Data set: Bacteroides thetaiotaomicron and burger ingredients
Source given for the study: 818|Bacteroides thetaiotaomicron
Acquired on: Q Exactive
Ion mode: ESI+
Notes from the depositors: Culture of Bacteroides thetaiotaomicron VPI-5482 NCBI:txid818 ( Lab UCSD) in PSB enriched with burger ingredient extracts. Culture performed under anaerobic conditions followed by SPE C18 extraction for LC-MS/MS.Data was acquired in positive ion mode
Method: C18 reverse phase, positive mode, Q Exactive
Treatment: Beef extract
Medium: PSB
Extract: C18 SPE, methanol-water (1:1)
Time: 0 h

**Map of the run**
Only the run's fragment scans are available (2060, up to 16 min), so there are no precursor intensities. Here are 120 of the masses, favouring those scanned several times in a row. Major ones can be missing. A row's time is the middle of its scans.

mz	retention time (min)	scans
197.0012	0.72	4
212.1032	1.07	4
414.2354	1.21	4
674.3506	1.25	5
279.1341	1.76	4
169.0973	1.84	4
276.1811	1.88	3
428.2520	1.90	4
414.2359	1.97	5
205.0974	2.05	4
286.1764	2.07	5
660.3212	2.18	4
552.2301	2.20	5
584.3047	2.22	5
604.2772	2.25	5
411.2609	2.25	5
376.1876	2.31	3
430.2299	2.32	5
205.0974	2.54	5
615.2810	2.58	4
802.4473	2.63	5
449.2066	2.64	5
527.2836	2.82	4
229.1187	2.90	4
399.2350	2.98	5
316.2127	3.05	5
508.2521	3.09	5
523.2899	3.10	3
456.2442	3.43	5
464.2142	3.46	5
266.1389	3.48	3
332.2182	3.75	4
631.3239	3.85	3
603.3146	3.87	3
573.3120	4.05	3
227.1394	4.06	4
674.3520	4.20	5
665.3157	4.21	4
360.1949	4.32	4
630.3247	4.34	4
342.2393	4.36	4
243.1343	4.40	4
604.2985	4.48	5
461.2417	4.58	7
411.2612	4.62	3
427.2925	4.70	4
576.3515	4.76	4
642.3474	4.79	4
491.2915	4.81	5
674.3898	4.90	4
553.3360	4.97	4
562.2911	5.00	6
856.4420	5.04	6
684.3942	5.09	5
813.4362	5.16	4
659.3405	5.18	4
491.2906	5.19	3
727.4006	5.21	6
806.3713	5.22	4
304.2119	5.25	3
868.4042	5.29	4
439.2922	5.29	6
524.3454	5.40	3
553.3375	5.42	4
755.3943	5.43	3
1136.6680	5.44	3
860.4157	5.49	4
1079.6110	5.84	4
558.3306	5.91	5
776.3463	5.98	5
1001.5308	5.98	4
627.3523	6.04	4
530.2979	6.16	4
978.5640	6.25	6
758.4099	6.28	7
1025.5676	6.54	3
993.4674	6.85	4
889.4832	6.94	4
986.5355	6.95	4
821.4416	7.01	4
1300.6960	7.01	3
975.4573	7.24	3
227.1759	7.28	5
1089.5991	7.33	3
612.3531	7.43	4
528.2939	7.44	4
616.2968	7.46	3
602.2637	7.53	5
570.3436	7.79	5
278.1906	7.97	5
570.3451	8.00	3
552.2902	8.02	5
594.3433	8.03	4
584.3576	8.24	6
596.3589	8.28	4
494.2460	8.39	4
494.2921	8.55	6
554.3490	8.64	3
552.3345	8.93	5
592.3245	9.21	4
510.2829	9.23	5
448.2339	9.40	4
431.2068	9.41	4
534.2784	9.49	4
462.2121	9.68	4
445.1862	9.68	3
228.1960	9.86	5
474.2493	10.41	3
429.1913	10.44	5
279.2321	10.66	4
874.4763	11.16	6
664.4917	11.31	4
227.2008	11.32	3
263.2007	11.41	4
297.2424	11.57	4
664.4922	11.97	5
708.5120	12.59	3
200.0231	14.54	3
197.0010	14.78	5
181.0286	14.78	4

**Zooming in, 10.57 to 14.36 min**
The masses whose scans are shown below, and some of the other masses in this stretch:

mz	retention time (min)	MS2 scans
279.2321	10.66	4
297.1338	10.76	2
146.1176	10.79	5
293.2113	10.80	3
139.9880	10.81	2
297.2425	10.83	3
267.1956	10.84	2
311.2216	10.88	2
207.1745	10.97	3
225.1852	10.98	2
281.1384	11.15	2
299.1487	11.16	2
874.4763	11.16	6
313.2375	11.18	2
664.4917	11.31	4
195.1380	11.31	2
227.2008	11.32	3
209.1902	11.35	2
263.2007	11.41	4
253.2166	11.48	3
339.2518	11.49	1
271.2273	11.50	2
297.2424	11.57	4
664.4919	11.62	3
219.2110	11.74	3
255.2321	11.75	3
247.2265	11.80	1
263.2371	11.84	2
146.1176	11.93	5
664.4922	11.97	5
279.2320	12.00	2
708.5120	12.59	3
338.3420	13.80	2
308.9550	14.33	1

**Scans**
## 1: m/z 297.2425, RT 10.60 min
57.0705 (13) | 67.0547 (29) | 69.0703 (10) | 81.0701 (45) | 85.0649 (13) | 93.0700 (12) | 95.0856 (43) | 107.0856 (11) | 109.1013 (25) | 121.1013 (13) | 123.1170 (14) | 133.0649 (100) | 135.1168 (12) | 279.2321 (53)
Ion formula C18H33O3+; adduct and structure open. Confidence 1.00.
Fragment ions:
- 57.0705 C4H9+
- 67.0547 C5H7+
- 69.0703 C5H9+
- 81.0701 C6H9+
- 85.0649 C5H9O+
- 93.0700 C7H9+
- 95.0856 C7H11+
- 107.0856 C8H11+
- 109.1013 C8H13+
- 121.1013 C9H13+
- 123.1170 C9H15+
- 133.0649 C9H9O+
- 135.1168 C10H15+
- 279.2321 C18H31O2+ (H2O lost)

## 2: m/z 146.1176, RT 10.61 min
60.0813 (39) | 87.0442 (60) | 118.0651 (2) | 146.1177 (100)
Ion formula C7H16NO2+; adduct and structure open. Confidence 1.00.
Fragment ions:
- 60.0813 C3H10N+ (C4H6O2 lost)
- 87.0442 C4H7O2+ (C3H9N lost)
- 146.1177 precursor

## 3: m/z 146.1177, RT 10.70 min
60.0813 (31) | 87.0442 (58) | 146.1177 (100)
Ion formula C7H16NO2+; adduct and structure open. Confidence 1.00.
Fragment ions:
- 60.0813 C3H10N+ (C4H6O2 lost)
- 87.0442 C4H7O2+ (C3H9N lost)
- 146.1177 precursor

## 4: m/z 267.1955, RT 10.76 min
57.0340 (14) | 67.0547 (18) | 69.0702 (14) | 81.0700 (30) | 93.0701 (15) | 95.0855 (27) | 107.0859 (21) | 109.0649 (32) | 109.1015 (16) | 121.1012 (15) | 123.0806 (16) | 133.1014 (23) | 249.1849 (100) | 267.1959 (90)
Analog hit: FA 18:2;O3 | [M+H-2H2O]+ | delta -26.0157 | -C2H2. Ion formula C16H27O3+. The formula is firmer than the structure.
Fragment ions:
- 67.0547 C5H7+
- 69.0702 C5H9+
- 81.0700 C6H9+
- 93.0701 C7H9+
- 95.0855 C7H11+
- 107.0859 C8H11+
- 109.0649 C7H9O+
- 109.1015 C8H13+
- 121.1012 C9H13+
- 123.0806 C8H11O+
- 133.1014 C10H13+
- 249.1849 C16H25O2+ (H2O lost)
- 267.1959 precursor

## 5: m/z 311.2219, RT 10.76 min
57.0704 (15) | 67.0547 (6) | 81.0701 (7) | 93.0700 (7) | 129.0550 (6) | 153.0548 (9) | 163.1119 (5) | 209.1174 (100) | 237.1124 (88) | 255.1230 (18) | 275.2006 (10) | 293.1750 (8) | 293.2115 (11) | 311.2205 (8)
Ion formula C18H31O4+; adduct and structure open. Confidence 0.99.
Fragment ions:
- 57.0704 C4H9+
- 67.0547 C5H7+
- 81.0701 C6H9+
- 93.0700 C7H9+
- 129.0550 C6H9O3+
- 153.0548 C8H9O3+
- 163.1119 C11H15O+
- 209.1174 C12H17O3+
- 275.2006 C18H27O2+ (2 H2O lost)
- 293.2115 C18H29O3+ (H2O lost)
- 311.2205 precursor

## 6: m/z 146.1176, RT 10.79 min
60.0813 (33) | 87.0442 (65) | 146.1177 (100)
Ion formula C7H16NO2+; adduct and structure open. Confidence 1.00.
Fragment ions:
- 60.0813 C3H10N+ (C4H6O2 lost)
- 87.0442 C4H7O2+ (C3H9N lost)
- 146.1177 precursor

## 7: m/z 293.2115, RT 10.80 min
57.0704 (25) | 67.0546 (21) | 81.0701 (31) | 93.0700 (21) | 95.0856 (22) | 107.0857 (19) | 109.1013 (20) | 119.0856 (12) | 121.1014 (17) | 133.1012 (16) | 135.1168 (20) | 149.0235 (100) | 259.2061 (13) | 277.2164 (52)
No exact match. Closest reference: FA 18:2;O ([M+H-H2O]+ 279.2319), shifted by +13.9793 (+O -H2). That gives C18H29O3+. Suggests CH2 oxidized to a carbonyl. The scaffold is a hypothesis.
Fragment ions:
- 57.0704 C4H9+
- 67.0546 C5H7+
- 81.0701 C6H9+
- 93.0700 C7H9+
- 95.0856 C7H11+
- 107.0857 C8H11+
- 109.1013 C8H13+
- 119.0856 C9H11+
- 121.1014 C9H13+
- 133.1012 C10H13+
- 135.1168 C10H15+

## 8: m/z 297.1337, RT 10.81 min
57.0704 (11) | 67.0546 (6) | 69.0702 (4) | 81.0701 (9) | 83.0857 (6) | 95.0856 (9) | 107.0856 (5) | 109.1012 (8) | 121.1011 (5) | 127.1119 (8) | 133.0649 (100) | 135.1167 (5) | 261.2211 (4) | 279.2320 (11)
Ion C15H21O6+, likely [M+H]+ of C15H20O6; structure open. Confidence 0.73.
Fragment ions:
- 57.0704 C4H9+
- 67.0546 C5H7+
- 81.0701 C6H9+
- 83.0857 C6H11+
- 95.0856 C7H11+
- 107.0856 C8H11+
- 109.1012 C8H13+
- 121.1011 C9H13+
- 127.1119 C8H15O+
- 133.0649 C9H9O+
- 135.1167 C10H15+

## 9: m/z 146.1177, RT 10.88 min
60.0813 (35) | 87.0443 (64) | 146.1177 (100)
Ion formula C7H16NO2+; adduct and structure open. Confidence 1.00.
Fragment ions:
- 60.0813 C3H10N+ (C4H6O2 lost)
- 87.0443 C4H7O2+ (C3H9N lost)
- 146.1177 precursor

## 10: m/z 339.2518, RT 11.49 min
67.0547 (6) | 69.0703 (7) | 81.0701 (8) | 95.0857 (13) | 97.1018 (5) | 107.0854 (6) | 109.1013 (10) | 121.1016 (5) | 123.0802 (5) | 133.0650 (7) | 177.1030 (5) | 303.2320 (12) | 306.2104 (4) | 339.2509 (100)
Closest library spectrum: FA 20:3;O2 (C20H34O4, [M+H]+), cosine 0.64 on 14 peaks; too weak to name it. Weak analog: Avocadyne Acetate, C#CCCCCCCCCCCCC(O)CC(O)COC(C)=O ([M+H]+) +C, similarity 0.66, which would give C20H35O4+. Formula candidates: C20H35O4+ 0.23. Low-mass fragments fit 121.1016 C9H13+, 109.1013 C8H13+, 107.0854 C8H11+, 97.1018 C7H13+, 95.0857 C7H11+, 81.0701 C6H9+, 69.0703 C5H9+, 67.0547 C5H7+.

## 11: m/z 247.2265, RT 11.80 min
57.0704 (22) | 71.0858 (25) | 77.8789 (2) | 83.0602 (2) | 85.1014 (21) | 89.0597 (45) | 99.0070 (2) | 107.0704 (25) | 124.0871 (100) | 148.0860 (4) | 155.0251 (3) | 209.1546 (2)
Ion formula C14H31O3+; adduct and structure open. Confidence 0.99.
Fragment ions:
- 57.0704 C4H9+
- 71.0858 C5H11+
- 85.1014 C6H13+
- 107.0704 C4H11O3+

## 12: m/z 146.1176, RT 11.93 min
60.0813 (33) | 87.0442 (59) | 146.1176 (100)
Ion formula C7H16NO2+; adduct and structure open. Confidence 1.00.
Possible structures for C7H16NO2 [M]+ (probability):
- Deoxycarnitine, C[N+](C)(C)CCCC(=O)O (0.21)
- Acetylcholine, CC(=O)OCC[N+](C)(C)C (0.21)
- not listed (0.58)
Fragment ions:
- 60.0813 C3H10N+ (C4H6O2 lost)
- 87.0442 C4H7O2+ (C3H9N lost)
- 146.1176 precursor

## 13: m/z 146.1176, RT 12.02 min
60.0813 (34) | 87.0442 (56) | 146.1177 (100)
Ion formula C7H16NO2+; adduct and structure open. Confidence 1.00.
Possible structures for C7H16NO2 [M]+ (probability):
- Deoxycarnitine, C[N+](C)(C)CCCC(=O)O (0.21)
- Acetylcholine, CC(=O)OCC[N+](C)(C)C (0.21)
- not listed (0.58)
Fragment ions:
- 60.0813 C3H10N+ (C4H6O2 lost)
- 87.0442 C4H7O2+ (C3H9N lost)
- 146.1177 precursor

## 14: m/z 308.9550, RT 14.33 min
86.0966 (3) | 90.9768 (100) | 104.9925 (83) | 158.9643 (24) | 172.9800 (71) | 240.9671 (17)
Reads as inorganic or metal-containing ion. Confidence 0.80.

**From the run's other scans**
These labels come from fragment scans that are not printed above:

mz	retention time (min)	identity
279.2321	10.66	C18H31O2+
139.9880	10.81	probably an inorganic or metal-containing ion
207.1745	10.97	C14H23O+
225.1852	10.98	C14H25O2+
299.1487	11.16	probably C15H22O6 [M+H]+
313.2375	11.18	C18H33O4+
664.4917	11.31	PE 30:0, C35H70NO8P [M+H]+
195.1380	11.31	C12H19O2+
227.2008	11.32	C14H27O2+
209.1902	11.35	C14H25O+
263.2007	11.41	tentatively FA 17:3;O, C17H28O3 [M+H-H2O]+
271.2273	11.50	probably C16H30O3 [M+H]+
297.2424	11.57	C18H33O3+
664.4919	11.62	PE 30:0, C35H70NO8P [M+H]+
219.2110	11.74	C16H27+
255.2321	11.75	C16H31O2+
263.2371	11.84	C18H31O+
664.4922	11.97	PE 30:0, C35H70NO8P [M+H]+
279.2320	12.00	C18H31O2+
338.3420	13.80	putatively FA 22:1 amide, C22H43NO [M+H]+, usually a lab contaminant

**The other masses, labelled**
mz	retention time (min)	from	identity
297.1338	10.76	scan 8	probably C15H20O6 [M+H]+
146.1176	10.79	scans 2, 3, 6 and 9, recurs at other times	C7H16NO2+ (perhaps background, or a peak's tail)
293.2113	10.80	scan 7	C18H29O3+
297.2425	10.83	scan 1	C18H33O3+
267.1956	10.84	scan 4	C16H27O3+
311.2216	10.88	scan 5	C18H31O4+
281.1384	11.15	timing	probably [M+H-H2O]+ of the molecule that gives 299.1487 (C15H22O6)
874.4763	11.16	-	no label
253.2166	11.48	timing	probably [M+H-H2O]+ of the molecule that gives 271.2273 (C16H30O3)
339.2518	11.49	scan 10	no label
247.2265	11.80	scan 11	C14H31O3+
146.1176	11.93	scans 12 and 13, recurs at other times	C7H16NO2+ (perhaps background, or a peak's tail)
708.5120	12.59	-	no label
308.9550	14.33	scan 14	probably an inorganic or metal-containing ion

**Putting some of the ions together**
- At 11.16 min, 2 masses probably come from one molecule, C15H22O6: 299.1487 [M+H]+ and 281.1384 [M+H-H2O]+.
- At 11.50 min, 2 masses probably come from one molecule, C16H30O3: 271.2273 [M+H]+ and 253.2166 [M+H-H2O]+.